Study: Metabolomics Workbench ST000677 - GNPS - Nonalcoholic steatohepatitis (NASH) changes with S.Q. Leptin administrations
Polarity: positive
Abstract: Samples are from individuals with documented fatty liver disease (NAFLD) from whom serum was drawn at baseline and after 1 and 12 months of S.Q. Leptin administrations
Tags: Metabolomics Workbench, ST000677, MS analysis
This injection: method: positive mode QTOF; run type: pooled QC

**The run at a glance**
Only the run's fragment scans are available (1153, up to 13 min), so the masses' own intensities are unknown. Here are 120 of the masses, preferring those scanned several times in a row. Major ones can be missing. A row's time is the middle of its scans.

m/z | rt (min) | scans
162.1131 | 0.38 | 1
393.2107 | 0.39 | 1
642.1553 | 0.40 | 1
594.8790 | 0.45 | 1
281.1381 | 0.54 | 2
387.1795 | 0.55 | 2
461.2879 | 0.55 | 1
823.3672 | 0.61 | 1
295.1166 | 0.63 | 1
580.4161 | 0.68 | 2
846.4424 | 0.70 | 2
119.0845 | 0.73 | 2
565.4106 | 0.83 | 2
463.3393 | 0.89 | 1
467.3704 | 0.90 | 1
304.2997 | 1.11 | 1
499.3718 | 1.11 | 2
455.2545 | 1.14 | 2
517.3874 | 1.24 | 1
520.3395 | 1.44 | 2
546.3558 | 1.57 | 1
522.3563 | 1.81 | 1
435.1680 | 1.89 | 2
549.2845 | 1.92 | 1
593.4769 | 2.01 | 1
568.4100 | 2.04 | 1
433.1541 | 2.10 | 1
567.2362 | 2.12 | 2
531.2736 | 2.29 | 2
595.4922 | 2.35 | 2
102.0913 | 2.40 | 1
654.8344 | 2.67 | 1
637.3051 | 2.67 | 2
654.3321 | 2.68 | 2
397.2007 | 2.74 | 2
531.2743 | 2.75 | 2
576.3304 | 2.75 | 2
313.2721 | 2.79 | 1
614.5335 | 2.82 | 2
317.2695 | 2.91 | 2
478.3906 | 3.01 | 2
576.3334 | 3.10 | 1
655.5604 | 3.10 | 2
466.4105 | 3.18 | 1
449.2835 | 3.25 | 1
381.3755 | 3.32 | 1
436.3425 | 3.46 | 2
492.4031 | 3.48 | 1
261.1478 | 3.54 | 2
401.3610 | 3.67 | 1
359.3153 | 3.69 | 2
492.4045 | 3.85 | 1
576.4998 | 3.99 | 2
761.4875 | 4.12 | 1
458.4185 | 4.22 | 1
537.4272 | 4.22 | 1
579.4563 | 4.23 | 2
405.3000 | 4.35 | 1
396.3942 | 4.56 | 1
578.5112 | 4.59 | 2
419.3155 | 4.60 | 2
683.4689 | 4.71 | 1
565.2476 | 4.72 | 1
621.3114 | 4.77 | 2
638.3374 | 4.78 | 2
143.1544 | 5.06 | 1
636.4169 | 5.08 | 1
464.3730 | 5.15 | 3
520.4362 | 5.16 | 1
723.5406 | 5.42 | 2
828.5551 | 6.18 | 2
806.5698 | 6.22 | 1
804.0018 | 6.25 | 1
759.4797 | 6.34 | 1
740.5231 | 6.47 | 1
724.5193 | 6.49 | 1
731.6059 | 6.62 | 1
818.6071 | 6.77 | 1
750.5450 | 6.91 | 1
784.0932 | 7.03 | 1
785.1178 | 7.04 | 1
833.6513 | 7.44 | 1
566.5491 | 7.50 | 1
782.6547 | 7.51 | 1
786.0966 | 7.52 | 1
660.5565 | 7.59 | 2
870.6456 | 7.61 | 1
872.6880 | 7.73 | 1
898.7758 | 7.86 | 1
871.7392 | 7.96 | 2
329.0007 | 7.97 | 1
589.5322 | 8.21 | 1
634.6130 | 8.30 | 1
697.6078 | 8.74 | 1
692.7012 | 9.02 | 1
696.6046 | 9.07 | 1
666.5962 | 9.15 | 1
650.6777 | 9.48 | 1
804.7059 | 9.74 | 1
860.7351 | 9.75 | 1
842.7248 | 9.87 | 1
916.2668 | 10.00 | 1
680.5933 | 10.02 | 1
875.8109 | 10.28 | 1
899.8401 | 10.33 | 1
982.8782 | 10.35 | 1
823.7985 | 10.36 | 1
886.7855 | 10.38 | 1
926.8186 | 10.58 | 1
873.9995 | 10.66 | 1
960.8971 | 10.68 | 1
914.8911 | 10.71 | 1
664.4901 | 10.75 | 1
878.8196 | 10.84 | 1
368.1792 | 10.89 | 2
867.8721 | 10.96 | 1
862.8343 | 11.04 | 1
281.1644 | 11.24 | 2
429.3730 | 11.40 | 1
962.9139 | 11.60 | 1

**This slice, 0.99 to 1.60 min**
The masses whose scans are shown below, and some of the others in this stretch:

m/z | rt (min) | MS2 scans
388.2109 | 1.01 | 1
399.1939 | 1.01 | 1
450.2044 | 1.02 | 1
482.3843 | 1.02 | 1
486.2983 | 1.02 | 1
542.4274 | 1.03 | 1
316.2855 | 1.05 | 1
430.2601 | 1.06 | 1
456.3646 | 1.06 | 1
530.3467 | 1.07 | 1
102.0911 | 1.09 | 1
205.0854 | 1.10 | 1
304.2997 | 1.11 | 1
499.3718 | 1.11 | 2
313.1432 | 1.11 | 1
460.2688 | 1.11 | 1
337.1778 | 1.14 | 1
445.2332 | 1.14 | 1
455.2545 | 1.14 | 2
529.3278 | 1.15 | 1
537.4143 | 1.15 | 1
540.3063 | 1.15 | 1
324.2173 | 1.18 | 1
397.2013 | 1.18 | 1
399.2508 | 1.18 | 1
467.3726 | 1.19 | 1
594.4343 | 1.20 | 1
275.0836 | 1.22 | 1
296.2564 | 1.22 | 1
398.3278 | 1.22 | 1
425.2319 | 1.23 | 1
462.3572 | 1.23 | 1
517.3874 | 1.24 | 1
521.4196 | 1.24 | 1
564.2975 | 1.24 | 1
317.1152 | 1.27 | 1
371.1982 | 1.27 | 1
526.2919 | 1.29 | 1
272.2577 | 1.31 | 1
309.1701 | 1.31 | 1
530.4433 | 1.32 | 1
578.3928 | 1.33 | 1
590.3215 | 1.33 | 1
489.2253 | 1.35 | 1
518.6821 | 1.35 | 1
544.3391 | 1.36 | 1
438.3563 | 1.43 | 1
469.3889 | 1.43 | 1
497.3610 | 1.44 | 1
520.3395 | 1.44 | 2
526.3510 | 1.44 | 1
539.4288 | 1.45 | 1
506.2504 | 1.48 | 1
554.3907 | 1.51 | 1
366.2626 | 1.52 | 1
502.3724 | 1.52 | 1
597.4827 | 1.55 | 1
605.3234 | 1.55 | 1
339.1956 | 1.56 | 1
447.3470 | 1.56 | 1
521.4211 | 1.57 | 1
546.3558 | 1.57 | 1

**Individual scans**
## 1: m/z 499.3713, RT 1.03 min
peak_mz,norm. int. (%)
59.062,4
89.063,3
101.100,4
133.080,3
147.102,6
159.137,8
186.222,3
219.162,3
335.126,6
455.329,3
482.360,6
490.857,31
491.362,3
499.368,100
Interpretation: Low-mass fragments fit 147.102 C7H15O3+.

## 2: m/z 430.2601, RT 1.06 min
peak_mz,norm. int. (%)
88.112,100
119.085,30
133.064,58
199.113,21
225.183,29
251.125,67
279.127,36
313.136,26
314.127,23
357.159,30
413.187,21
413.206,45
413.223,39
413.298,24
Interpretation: Low-mass fragments fit 119.085 C9H11+, 88.112 C5H14N+.

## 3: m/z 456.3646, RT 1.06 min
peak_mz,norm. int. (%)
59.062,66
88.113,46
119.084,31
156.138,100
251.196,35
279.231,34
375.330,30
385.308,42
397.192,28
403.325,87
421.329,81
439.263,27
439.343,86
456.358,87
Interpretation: Mass differences fit H2O + NH3 to 421.329. Low-mass fragments fit 88.113 C5H14N+.

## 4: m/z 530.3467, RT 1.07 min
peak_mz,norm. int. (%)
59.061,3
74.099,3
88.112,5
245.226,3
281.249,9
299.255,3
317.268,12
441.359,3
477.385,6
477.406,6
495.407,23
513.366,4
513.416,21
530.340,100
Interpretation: Low-mass fragments fit 88.112 C5H14N+, 59.061 C2H7N2+.

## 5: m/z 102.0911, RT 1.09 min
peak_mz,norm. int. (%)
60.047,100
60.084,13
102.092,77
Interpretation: Ion formula probably C5H12NO+.

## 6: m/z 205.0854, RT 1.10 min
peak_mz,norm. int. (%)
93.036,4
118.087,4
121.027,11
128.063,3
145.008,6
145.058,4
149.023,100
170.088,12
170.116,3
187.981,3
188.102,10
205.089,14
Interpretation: The ion is C12H13O3+. A better scan would help confirm this. (p = 0.90).
Fragment ions: m/z 149.023 C8H5O3+ (loss of C4H8)

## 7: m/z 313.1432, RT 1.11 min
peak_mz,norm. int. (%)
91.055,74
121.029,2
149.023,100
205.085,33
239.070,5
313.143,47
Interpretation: [M+H]+ of C19H20O4; probably Benzyl butyl phthalate, CCCCOC(=O)c1ccccc1C(=O)OCc1ccccc1 or a near isomer. (p = 0.81).
Fragment ions: m/z 91.055 C7H7+; m/z 149.023 C8H5O3+; m/z 205.085 C12H13O3+; m/z 239.070 C15H11O3+ (loss of C4H10O); m/z 313.143 C19H21O4+ (precursor)
Candidates for C19H20O4 [M+H]+, with the chance of each: Benzyl butyl phthalate, CCCCOC(=O)c1ccccc1C(=O)OCc1ccccc1 (0.45); other (0.55)

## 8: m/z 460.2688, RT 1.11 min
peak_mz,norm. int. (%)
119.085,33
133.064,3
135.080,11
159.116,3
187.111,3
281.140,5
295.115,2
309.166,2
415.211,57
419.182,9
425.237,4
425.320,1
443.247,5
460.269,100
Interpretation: Ion formula probably C26H38NO6+. (p = 0.59).
Fragment ions: m/z 119.085 C9H11+; m/z 133.064 C9H9O+; m/z 135.080 C9H11O+; m/z 159.116 C12H15+; m/z 187.111 C13H15O+; m/z 281.140 C15H21O5+; m/z 415.211 C24H31O6+ (loss of C2H7N); m/z 460.269 C26H38NO6+ (precursor)

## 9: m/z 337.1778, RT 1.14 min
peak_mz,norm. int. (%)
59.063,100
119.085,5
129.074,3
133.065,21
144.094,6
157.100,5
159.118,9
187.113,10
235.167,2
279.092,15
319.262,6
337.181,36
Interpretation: Low-mass fragments fit 157.100 C12H13+, 119.085 C9H11+.

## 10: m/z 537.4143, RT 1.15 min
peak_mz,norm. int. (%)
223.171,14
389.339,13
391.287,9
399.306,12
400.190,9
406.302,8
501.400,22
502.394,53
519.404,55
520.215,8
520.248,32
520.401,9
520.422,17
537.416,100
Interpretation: Ion formula probably C32H57O6+.

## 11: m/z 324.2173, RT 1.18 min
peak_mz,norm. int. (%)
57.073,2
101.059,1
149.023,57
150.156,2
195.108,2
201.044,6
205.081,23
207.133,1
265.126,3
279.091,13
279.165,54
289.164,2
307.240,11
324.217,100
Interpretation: The ion is C18H30NO4+. A better scan would help confirm this.

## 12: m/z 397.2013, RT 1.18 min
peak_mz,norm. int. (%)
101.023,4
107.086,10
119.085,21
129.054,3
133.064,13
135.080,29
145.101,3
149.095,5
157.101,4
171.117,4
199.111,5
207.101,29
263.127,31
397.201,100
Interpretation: Ion formula probably C24H29O5+. (p = 0.58).
Fragment ions: m/z 101.023 C4H5O3+; m/z 107.086 C8H11+; m/z 119.085 C9H11+; m/z 129.054 C6H9O3+; m/z 133.064 C9H9O+; m/z 135.080 C9H11O+; m/z 145.101 C11H13+; m/z 157.101 C12H13+; m/z 171.117 C13H15+; m/z 199.111 C14H15O+; m/z 207.101 C12H15O3+; m/z 263.127 C15H19O4+; m/z 397.201 C24H29O5+ (precursor)
Candidates for C24H30O6 [M+H-H2O]+, with the chance of each: Dimethyldibenzylidene sorbitol, Cc1ccc(C2OC3COC(c4ccc(C)c(C)c4)OC3C(C(O)CO)O2)cc1C (0.10); Cc1cc(C)cc(C2OC3COC(c4cc(C)cc(C)c4)OC3C(C(O)CO)O2)c1 (0.03); other (0.87)

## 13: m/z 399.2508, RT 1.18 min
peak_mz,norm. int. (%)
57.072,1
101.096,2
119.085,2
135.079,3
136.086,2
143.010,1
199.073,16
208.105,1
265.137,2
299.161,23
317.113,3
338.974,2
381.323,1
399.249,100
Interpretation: [M+H]+ of C18H39O7P, probably Tri(butoxyethyl)phosphate, CCCCOCCOP(=O)(OCCOCCCC)OCCOCCCC. (p = 0.81). Class: Organic phosphoric acids and derivatives.
Fragment ions: m/z 101.096 C6H13O+ from *CCOCCCC; m/z 119.085 C9H11+; m/z 143.010 C2H8O5P+; m/z 199.073 C6H16O5P+; m/z 299.161 C12H28O6P+ from *OP(=O)(OCCOCCCC)OCCOCCCC; m/z 399.249 C18H40O7P+ (precursor)
Candidates for C18H39O7P [M+H]+, with the chance of each: Tri(butoxyethyl)phosphate, CCCCOCCOP(=O)(OCCOCCCC)OCCOCCCC (0.81); other (0.19)

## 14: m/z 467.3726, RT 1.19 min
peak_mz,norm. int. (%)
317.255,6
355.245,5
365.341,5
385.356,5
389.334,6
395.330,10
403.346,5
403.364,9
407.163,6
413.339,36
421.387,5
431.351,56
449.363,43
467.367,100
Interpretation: Mass differences fit H2O to 449.363, 2 H2O to 431.351, 3 H2O to 413.339.

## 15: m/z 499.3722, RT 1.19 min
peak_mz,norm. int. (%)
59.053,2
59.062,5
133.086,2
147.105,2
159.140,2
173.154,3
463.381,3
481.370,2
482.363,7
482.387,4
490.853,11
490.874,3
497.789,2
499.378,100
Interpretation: Unknown.

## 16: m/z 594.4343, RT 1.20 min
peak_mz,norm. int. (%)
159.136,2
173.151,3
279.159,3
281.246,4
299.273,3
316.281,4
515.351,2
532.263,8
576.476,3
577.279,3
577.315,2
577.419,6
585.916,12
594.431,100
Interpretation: Unassigned.

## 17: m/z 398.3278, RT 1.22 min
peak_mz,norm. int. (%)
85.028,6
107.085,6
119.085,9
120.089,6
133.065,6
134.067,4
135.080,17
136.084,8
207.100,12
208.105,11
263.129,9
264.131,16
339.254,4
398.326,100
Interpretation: Ion formula probably C23H44NO4+.

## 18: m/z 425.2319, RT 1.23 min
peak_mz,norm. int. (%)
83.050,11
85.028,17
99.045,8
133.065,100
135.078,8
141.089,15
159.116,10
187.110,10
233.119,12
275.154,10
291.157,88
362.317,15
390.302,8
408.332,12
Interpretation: Low-mass fragments fit 99.045 C5H7O2+, 85.028 C4H5O2+.

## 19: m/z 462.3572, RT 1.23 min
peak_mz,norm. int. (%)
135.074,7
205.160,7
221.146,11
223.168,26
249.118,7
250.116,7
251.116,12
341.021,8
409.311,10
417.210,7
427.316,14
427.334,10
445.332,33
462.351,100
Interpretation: Mass differences fit NH3 to 445.332.

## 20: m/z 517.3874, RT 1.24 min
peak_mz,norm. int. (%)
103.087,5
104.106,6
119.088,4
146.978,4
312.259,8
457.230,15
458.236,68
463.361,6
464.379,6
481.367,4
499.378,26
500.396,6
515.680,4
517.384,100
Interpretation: Mass differences fit H2O to 499.378. Low-mass fragments fit 103.087 C4H11N2O+.

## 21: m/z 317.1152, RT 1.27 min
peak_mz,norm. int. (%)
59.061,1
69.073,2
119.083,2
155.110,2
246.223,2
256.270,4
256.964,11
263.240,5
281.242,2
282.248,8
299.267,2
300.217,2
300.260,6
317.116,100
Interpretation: Low-mass fragments fit 59.061 C2H7N2+.

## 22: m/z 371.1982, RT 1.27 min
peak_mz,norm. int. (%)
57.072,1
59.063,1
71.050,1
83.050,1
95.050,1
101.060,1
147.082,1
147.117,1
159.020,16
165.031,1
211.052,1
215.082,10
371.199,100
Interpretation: Likely metal adduct ion. (p = 0.51)

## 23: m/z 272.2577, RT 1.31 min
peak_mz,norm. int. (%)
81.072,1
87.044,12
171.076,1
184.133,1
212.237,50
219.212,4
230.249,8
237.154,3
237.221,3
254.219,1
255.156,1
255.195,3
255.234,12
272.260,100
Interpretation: Ranked ion formulas (unconfirmed): C16H34NO2+, score 0.69. If right, neutral C16H33NO2, [M+H]+. If C16H34NO2+: peaks explained: 237.221 C16H29O+, 230.249 C14H32NO+, 212.237 C14H30N+, 87.044 C4H7O2+. Mass differences fit C2H4O2 to 212.237.

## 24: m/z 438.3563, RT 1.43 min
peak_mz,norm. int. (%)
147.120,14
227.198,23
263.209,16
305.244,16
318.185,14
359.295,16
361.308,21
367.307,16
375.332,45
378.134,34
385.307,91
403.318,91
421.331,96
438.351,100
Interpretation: Mass differences fit NH3 to 421.331, H2O + NH3 to 403.318.

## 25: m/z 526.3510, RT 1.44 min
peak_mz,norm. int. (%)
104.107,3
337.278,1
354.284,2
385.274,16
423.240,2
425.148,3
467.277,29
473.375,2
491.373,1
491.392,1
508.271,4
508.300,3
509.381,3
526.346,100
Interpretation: Ranked ion formulas (unconfirmed): C27H48N3O7+, score 0.08. Mass differences fit C3H9N to 467.277. Low-mass fragments fit 104.107 C5H14NO+.

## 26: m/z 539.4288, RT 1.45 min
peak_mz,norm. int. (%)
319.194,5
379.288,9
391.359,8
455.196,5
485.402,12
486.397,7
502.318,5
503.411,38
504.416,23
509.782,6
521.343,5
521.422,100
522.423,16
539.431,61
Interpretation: Ranked ion formulas (unconfirmed): C32H59O6+, score 0.72. If right, neutral C32H58O6, [M+H]+. If C32H59O6+: peaks explained: 521.422 C32H57O5+, 503.411 C32H55O4+, 391.359 C26H47O2+.

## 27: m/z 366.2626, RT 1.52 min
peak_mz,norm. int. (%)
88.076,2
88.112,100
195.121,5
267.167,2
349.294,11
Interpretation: Ion formula probably C21H36NO4+. (p = 0.85).
Fragment ions: m/z 88.112 C5H14N+

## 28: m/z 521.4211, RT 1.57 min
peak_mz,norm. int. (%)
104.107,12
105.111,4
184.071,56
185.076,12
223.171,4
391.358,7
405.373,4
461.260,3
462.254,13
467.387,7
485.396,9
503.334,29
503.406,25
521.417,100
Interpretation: Mass differences fit 3 H2O to 467.387. Low-mass fragments fit 104.107 C5H14NO+.

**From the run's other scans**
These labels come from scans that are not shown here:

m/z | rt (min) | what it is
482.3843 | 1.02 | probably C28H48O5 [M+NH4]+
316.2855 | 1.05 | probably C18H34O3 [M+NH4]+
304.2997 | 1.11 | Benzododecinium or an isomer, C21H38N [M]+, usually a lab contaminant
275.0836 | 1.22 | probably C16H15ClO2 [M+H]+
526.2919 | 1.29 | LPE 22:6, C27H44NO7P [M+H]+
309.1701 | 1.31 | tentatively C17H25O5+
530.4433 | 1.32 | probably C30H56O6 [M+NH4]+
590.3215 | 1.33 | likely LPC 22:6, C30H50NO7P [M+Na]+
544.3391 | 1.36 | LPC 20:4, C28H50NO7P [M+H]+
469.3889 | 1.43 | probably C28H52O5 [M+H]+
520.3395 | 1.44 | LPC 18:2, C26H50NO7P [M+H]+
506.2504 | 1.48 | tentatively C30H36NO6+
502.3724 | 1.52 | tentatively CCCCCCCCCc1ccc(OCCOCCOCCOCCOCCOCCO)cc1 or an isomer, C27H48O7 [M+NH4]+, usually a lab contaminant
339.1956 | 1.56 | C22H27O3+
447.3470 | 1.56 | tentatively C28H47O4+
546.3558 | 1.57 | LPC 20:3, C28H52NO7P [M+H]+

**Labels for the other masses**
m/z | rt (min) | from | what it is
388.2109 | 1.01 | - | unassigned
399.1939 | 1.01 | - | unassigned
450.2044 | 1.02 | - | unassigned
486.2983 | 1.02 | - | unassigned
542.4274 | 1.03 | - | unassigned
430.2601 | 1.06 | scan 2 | unassigned
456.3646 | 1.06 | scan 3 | unassigned
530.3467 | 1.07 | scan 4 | unassigned
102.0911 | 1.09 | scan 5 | tentatively C5H12NO+
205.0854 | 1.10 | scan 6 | probably C12H13O3+
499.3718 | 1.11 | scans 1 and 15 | unassigned
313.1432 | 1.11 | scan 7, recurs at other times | likely Benzyl butyl phthalate or an isomer, C19H20O4 [M+H]+, usually a lab contaminant (perhaps background, or a peak's tail)
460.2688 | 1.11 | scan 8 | tentatively C26H38NO6+
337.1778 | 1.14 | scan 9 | unassigned
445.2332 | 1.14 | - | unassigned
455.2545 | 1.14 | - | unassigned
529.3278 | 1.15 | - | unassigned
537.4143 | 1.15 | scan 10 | tentatively C32H57O6+
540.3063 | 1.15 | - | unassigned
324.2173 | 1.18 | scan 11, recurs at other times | probably C18H30NO4+ (perhaps background, or a peak's tail)
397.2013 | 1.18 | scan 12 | tentatively C24H29O5+
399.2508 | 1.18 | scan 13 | likely Tri(butoxyethyl)phosphate, C18H39O7P [M+H]+, usually a lab contaminant
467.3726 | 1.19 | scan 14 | unassigned
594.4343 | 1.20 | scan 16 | unassigned
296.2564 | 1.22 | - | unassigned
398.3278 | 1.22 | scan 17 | tentatively C23H44NO4+
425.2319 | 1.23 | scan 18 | unassigned
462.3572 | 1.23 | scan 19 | unassigned
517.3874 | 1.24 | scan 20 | unassigned
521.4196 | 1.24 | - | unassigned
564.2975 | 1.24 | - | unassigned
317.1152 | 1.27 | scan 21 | unassigned
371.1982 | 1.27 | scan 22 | probably a metal adduct ion
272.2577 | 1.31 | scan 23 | unassigned
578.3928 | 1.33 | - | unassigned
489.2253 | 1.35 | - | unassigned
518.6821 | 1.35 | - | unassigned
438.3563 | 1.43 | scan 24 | unassigned
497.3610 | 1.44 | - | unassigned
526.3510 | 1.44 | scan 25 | unassigned
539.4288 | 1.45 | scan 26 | unassigned
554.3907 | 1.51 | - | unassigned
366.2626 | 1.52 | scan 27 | tentatively C21H36NO4+
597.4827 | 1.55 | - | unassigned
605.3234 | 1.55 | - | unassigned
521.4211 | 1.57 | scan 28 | unassigned